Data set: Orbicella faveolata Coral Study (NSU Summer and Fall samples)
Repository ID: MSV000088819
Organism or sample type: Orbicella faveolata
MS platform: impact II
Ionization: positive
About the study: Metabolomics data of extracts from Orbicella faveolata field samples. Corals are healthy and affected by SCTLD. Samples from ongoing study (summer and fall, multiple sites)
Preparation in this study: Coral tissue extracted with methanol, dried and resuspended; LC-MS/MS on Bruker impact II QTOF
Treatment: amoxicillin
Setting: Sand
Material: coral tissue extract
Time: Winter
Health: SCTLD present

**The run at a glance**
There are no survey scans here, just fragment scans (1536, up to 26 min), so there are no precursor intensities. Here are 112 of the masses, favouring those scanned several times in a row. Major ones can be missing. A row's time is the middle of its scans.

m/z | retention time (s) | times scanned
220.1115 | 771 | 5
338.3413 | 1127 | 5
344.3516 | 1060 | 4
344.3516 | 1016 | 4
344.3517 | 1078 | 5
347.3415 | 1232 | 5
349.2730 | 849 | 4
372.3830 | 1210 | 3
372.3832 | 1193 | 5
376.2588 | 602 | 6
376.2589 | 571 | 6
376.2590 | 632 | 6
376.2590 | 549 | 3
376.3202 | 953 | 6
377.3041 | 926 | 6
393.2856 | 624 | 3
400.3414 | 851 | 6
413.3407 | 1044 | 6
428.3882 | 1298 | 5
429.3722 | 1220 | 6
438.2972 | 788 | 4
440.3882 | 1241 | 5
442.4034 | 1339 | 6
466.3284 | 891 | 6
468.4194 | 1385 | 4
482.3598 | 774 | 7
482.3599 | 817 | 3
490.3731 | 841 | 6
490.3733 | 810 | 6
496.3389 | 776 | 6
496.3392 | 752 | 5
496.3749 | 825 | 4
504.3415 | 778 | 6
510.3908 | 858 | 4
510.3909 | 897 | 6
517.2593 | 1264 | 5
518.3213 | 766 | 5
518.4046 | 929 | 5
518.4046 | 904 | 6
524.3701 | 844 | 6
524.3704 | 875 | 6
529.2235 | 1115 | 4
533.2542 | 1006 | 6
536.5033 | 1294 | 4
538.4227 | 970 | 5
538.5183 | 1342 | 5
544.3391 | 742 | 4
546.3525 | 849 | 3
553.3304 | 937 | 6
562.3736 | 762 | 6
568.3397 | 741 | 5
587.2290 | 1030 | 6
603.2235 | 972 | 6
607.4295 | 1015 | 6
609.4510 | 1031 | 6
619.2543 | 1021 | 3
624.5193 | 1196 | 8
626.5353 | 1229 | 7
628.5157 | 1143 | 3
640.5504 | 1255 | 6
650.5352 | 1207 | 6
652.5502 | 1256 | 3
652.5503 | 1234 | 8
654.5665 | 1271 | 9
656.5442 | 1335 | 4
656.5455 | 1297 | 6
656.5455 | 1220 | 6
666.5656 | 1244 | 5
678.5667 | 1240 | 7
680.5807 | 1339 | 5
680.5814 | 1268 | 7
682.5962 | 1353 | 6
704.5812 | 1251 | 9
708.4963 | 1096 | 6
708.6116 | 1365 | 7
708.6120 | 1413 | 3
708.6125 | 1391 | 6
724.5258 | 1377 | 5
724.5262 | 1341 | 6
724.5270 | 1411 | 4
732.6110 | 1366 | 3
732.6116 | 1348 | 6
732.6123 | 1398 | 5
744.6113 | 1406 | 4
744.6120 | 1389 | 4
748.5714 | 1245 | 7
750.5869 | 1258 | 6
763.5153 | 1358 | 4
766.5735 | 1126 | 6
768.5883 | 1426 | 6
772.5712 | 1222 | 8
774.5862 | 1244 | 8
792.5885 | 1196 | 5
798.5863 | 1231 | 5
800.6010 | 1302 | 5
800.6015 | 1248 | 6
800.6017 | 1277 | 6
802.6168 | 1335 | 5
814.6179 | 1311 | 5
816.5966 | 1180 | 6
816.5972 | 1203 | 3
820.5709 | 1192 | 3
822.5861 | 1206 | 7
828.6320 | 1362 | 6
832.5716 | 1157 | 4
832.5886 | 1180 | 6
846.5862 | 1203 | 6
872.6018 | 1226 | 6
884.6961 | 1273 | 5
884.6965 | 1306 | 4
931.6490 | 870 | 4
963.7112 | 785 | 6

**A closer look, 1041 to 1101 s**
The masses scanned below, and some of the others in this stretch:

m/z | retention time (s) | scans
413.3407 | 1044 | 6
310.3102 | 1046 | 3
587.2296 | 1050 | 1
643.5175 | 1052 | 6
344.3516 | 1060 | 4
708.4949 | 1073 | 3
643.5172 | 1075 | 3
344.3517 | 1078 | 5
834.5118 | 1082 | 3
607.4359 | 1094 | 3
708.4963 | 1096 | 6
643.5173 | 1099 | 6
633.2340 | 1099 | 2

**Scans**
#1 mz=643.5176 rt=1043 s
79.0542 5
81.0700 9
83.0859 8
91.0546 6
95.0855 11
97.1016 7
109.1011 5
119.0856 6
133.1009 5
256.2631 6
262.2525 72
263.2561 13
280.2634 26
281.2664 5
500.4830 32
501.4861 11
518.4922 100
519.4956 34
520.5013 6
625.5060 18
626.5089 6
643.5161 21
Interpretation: Likely formula C36H71N2O5P ([M+H]+, ion C36H72N2O5P+). Confidence 0.70.
Peaks: 643.5161: C36H72N2O5P+ precursor; 625.5060: C36H70N2O4P+; 518.4922: C34H64NO2+; 500.4830: C34H62NO+; 280.2634: C18H34NO+; 262.2525: C18H32N+; 256.2631: C16H34NO+; 133.1009: C10H13+; 119.0856: C9H11+; 109.1011: C8H13+; 97.1016: C7H13+; 95.0855: C7H11+; 91.0546: C7H7+; 83.0859: C6H11+; 81.0700: C6H9+; 79.0542: C6H7+
Candidates for C36H71N2O5P [M+H]+, with the chance of each: CCCCCCCCCC=CCCC=CC(O)C(COP(=O)(O)CCN)NC(=O)CCCCCCCCCCCCCCC: 0.57; not listed: 0.43

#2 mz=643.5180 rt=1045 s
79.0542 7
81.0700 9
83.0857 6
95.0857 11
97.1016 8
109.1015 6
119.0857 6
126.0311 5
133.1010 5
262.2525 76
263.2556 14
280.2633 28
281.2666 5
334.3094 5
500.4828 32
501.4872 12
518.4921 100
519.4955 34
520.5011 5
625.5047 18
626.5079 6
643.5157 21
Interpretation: Likely formula C36H71N2O5P ([M+H]+, ion C36H72N2O5P+). Confidence 0.70.
Peaks: 643.5157: C36H72N2O5P+ precursor; 625.5047: C36H70N2O4P+; 518.4921: C34H64NO2+; 500.4828: C34H62NO+; 334.3094: C22H40NO+; 280.2633: C18H34NO+; 262.2525: C18H32N+; 133.1010: C10H13+; 126.0311: C2H9NO3P+; 119.0857: C9H11+; 109.1015: C8H13+; 97.1016: C7H13+; 95.0857: C7H11+; 83.0857: C6H11+; 81.0700: C6H9+; 79.0542: C6H7+
Candidates for C36H71N2O5P [M+H]+, with the chance of each: CCCCCCCCCC=CCCC=CC(O)C(COP(=O)(O)CCN)NC(=O)CCCCCCCCCCCCCCC: 0.57; not listed: 0.43

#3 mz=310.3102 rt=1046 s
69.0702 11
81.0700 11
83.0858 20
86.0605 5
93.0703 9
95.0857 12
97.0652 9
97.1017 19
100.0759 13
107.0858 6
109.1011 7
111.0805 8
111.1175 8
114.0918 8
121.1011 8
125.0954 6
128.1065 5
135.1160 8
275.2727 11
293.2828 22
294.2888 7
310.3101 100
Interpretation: Likely formula C20H39NO ([M+H]+, ion C20H40NO+). Confidence 0.82.
Peaks: 310.3101: C20H40NO+ precursor; 293.2828: C20H37O+; 275.2727: C20H35+; 135.1160: C10H15+; 128.1065: C7H14NO+; 125.0954: C8H13O+; 121.1011: C9H13+; 114.0918: C6H12NO+; 111.1175: C8H15+; 111.0805: C7H11O+; 109.1011: C8H13+; 107.0858: C8H11+; 100.0759: C5H10NO+; 97.1017: C7H13+; 97.0652: C6H9O+; 95.0857: C7H11+; 93.0703: C7H9+; 86.0605: C4H8NO+; 83.0858: C6H11+; 81.0700: C6H9+; 69.0702: C5H9+

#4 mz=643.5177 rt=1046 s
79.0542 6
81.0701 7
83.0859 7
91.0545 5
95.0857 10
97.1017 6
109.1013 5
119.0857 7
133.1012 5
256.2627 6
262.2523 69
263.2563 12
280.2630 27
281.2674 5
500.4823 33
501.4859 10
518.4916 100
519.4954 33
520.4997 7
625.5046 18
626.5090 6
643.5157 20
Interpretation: Likely formula C36H71N2O5P ([M+H]+, ion C36H72N2O5P+). Confidence 0.70.
Peaks: 643.5157: C36H72N2O5P+ precursor; 625.5046: C36H70N2O4P+; 518.4916: C34H64NO2+; 500.4823: C34H62NO+; 280.2630: C18H34NO+; 262.2523: C18H32N+; 256.2627: C16H34NO+; 133.1012: C10H13+; 119.0857: C9H11+; 109.1013: C8H13+; 97.1017: C7H13+; 95.0857: C7H11+; 91.0545: C7H7+; 83.0859: C6H11+; 81.0701: C6H9+; 79.0542: C6H7+
Candidates for C36H71N2O5P [M+H]+, with the chance of each: CCCCCCCCCC=CCCC=CC(O)C(COP(=O)(O)CCN)NC(=O)CCCCCCCCCCCCCCC: 0.57; not listed: 0.43

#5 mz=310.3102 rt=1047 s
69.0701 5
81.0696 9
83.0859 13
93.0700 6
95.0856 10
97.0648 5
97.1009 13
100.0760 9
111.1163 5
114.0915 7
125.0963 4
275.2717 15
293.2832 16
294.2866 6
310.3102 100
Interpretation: Likely formula C20H39NO ([M+H]+, ion C20H40NO+). Confidence 0.81.
Peaks: 310.3102: C20H40NO+ precursor; 293.2832: C20H37O+; 125.0963: C8H13O+; 114.0915: C6H12NO+; 111.1163: C8H15+; 100.0760: C5H10NO+; 97.1009: C7H13+; 97.0648: C6H9O+; 95.0856: C7H11+; 93.0700: C7H9+; 83.0859: C6H11+; 81.0696: C6H9+; 69.0701: C5H9+

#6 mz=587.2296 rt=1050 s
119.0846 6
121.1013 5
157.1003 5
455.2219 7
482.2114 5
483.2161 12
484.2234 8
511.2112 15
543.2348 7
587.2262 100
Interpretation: Best ion formula, uncertain: C35H31N4O5+. This scan alone may not settle the call. Confidence 0.67.
Peaks: 587.2262: C35H31N4O5+ precursor; 511.2112: C33H27N4O2+; 482.2114: C34H28NO2+; 157.1003: C12H13+; 121.1013: C9H13+; 119.0846: C9H11+
Candidates for C35H30N4O5 [M+H]+, with the chance of each: C=CC1=C(C)c2cc3[nH]c(c(C=CC(=O)O)c3C)c3c4nc(cc5[nH]c(cc1n2)c(C)c5C=C)C(C)=C4C(=O)C3C(=O)OC: 0.27; not listed: 0.73

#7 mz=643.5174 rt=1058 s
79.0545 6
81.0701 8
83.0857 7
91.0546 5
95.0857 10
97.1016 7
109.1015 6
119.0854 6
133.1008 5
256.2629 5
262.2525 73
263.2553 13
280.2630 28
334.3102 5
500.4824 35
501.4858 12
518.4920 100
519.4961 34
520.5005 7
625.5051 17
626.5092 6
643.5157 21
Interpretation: Likely formula C36H71N2O5P ([M+H]+, ion C36H72N2O5P+). Confidence 0.70.
Peaks: 643.5157: C36H72N2O5P+ precursor; 625.5051: C36H70N2O4P+; 518.4920: C34H64NO2+; 500.4824: C34H62NO+; 334.3102: C22H40NO+; 280.2630: C18H34NO+; 262.2525: C18H32N+; 256.2629: C16H34NO+; 133.1008: C10H13+; 119.0854: C9H11+; 109.1015: C8H13+; 97.1016: C7H13+; 95.0857: C7H11+; 91.0546: C7H7+; 83.0857: C6H11+; 81.0701: C6H9+; 79.0545: C6H7+
Candidates for C36H71N2O5P [M+H]+, with the chance of each: CCCCCCCCCC=CCCC=CC(O)C(COP(=O)(O)CCN)NC(=O)CCCCCCCCCCCCCCC: 0.57; not listed: 0.43

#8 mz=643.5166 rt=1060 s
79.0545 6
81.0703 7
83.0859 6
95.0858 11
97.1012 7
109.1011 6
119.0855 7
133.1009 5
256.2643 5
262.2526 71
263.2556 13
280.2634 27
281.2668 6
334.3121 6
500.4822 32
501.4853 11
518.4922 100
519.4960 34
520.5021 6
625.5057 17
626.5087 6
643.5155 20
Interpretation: Likely formula C36H71N2O5P ([M+H]+, ion C36H72N2O5P+). Confidence 0.70.
Peaks: 643.5155: C36H72N2O5P+ precursor; 625.5057: C36H70N2O4P+; 518.4922: C34H64NO2+; 500.4822: C34H62NO+; 334.3121: C22H40NO+; 280.2634: C18H34NO+; 262.2526: C18H32N+; 256.2643: C16H34NO+; 133.1009: C10H13+; 119.0855: C9H11+; 109.1011: C8H13+; 97.1012: C7H13+; 95.0858: C7H11+; 83.0859: C6H11+; 81.0703: C6H9+; 79.0545: C6H7+
Candidates for C36H71N2O5P [M+H]+, with the chance of each: CCCCCCCCCC=CCCC=CC(O)C(COP(=O)(O)CCN)NC(=O)CCCCCCCCCCCCCCC: 0.57; not listed: 0.43

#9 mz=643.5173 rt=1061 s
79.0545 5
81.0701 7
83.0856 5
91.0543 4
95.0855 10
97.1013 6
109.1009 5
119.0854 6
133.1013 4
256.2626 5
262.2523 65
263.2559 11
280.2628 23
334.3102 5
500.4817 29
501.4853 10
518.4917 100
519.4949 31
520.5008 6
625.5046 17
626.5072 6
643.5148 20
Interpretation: Likely formula C36H71N2O5P ([M+H]+, ion C36H72N2O5P+). Confidence 0.70.
Peaks: 643.5148: C36H72N2O5P+ precursor; 625.5046: C36H70N2O4P+; 518.4917: C34H64NO2+; 500.4817: C34H62NO+; 334.3102: C22H40NO+; 280.2628: C18H34NO+; 262.2523: C18H32N+; 256.2626: C16H34NO+; 133.1013: C10H13+; 119.0854: C9H11+; 109.1009: C8H13+; 97.1013: C7H13+; 95.0855: C7H11+; 83.0856: C6H11+; 81.0701: C6H9+; 79.0545: C6H7+
Candidates for C36H71N2O5P [M+H]+, with the chance of each: CCCCCCCCCC=CCCC=CC(O)C(COP(=O)(O)CCN)NC(=O)CCCCCCCCCCCCCCC: 0.57; not listed: 0.43

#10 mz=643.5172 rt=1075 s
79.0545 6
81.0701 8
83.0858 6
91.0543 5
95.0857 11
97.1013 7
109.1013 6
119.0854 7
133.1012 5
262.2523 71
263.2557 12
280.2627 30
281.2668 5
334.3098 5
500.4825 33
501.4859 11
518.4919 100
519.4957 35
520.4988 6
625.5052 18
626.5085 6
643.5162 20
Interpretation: Likely formula C36H71N2O5P ([M+H]+, ion C36H72N2O5P+). Confidence 0.70.
Peaks: 643.5162: C36H72N2O5P+ precursor; 625.5052: C36H70N2O4P+; 518.4919: C34H64NO2+; 500.4825: C34H62NO+; 334.3098: C22H40NO+; 280.2627: C18H34NO+; 262.2523: C18H32N+; 133.1012: C10H13+; 119.0854: C9H11+; 109.1013: C8H13+; 97.1013: C7H13+; 95.0857: C7H11+; 91.0543: C7H7+; 83.0858: C6H11+; 81.0701: C6H9+; 79.0545: C6H7+
Candidates for C36H71N2O5P [M+H]+, with the chance of each: CCCCCCCCCC=CCCC=CC(O)C(COP(=O)(O)CCN)NC(=O)CCCCCCCCCCCCCCC: 0.57; not listed: 0.43

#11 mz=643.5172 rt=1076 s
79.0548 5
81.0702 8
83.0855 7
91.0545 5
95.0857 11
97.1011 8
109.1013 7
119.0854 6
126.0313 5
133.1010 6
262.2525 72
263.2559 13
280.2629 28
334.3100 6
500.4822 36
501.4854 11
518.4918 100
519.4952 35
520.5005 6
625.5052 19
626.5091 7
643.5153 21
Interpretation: Likely formula C36H71N2O5P ([M+H]+, ion C36H72N2O5P+). Confidence 0.70.
Peaks: 643.5153: C36H72N2O5P+ precursor; 625.5052: C36H70N2O4P+; 518.4918: C34H64NO2+; 500.4822: C34H62NO+; 334.3100: C22H40NO+; 280.2629: C18H34NO+; 262.2525: C18H32N+; 133.1010: C10H13+; 126.0313: C2H9NO3P+; 119.0854: C9H11+; 109.1013: C8H13+; 97.1011: C7H13+; 95.0857: C7H11+; 91.0545: C7H7+; 83.0855: C6H11+; 81.0702: C6H9+; 79.0548: C6H7+
Candidates for C36H71N2O5P [M+H]+, with the chance of each: CCCCCCCCCC=CCCC=CC(O)C(COP(=O)(O)CCN)NC(=O)CCCCCCCCCCCCCCC: 0.57; not listed: 0.43

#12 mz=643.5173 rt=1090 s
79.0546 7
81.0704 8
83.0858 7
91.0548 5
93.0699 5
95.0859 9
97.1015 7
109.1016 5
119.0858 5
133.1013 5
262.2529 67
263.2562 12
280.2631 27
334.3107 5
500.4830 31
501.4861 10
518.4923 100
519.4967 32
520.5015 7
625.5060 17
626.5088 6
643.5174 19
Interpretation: Likely formula C36H71N2O5P ([M+H]+, ion C36H72N2O5P+). Confidence 0.70.
Peaks: 643.5174: C36H72N2O5P+ precursor; 625.5060: C36H70N2O4P+; 518.4923: C34H64NO2+; 500.4830: C34H62NO+; 334.3107: C22H40NO+; 280.2631: C18H34NO+; 262.2529: C18H32N+; 133.1013: C10H13+; 119.0858: C9H11+; 109.1016: C8H13+; 97.1015: C7H13+; 95.0859: C7H11+; 93.0699: C7H9+; 91.0548: C7H7+; 83.0858: C6H11+; 81.0704: C6H9+; 79.0546: C6H7+
Candidates for C36H71N2O5P [M+H]+, with the chance of each: CCCCCCCCCC=CCCC=CC(O)C(COP(=O)(O)CCN)NC(=O)CCCCCCCCCCCCCCC: 0.57; not listed: 0.43

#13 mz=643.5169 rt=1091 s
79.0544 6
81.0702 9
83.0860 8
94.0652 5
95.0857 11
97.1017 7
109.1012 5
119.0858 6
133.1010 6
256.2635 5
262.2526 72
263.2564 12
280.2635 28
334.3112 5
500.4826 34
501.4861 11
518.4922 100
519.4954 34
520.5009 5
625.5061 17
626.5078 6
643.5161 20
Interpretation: Likely formula C36H71N2O5P ([M+H]+, ion C36H72N2O5P+). Confidence 0.70.
Peaks: 643.5161: C36H72N2O5P+ precursor; 625.5061: C36H70N2O4P+; 518.4922: C34H64NO2+; 500.4826: C34H62NO+; 334.3112: C22H40NO+; 280.2635: C18H34NO+; 262.2526: C18H32N+; 256.2635: C16H34NO+; 133.1010: C10H13+; 119.0858: C9H11+; 109.1012: C8H13+; 97.1017: C7H13+; 95.0857: C7H11+; 94.0652: C6H8N+; 83.0860: C6H11+; 81.0702: C6H9+; 79.0544: C6H7+
Candidates for C36H71N2O5P [M+H]+, with the chance of each: CCCCCCCCCC=CCCC=CC(O)C(COP(=O)(O)CCN)NC(=O)CCCCCCCCCCCCCCC: 0.57; not listed: 0.43

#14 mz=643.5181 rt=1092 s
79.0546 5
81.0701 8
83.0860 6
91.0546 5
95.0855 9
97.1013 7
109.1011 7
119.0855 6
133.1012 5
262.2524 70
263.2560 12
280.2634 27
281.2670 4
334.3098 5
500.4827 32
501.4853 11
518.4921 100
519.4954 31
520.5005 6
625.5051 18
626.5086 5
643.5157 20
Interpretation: Likely formula C36H71N2O5P ([M+H]+, ion C36H72N2O5P+). Confidence 0.70.
Peaks: 643.5157: C36H72N2O5P+ precursor; 625.5051: C36H70N2O4P+; 518.4921: C34H64NO2+; 500.4827: C34H62NO+; 334.3098: C22H40NO+; 280.2634: C18H34NO+; 262.2524: C18H32N+; 133.1012: C10H13+; 119.0855: C9H11+; 109.1011: C8H13+; 97.1013: C7H13+; 95.0855: C7H11+; 91.0546: C7H7+; 83.0860: C6H11+; 81.0701: C6H9+; 79.0546: C6H7+
Candidates for C36H71N2O5P [M+H]+, with the chance of each: CCCCCCCCCC=CCCC=CC(O)C(COP(=O)(O)CCN)NC(=O)CCCCCCCCCCCCCCC: 0.57; not listed: 0.43

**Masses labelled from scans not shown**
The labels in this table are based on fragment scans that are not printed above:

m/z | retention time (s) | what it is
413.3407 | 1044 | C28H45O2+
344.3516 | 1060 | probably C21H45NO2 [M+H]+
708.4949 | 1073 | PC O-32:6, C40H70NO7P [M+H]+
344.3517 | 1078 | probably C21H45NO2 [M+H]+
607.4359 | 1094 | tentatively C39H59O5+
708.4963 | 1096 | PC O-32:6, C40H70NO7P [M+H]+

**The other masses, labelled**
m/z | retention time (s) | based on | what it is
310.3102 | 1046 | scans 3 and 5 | probably C20H39NO [M+H]+
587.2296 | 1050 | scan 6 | tentatively C35H31N4O5+
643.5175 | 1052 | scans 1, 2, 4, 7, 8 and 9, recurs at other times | probably C36H71N2O5P [M+H]+ (perhaps background, or a peak's tail)
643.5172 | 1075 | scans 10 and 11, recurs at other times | probably C36H71N2O5P [M+H]+ (perhaps background, or a peak's tail)
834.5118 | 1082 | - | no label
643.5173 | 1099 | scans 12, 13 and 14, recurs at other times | probably C36H71N2O5P [M+H]+ (perhaps background, or a peak's tail)
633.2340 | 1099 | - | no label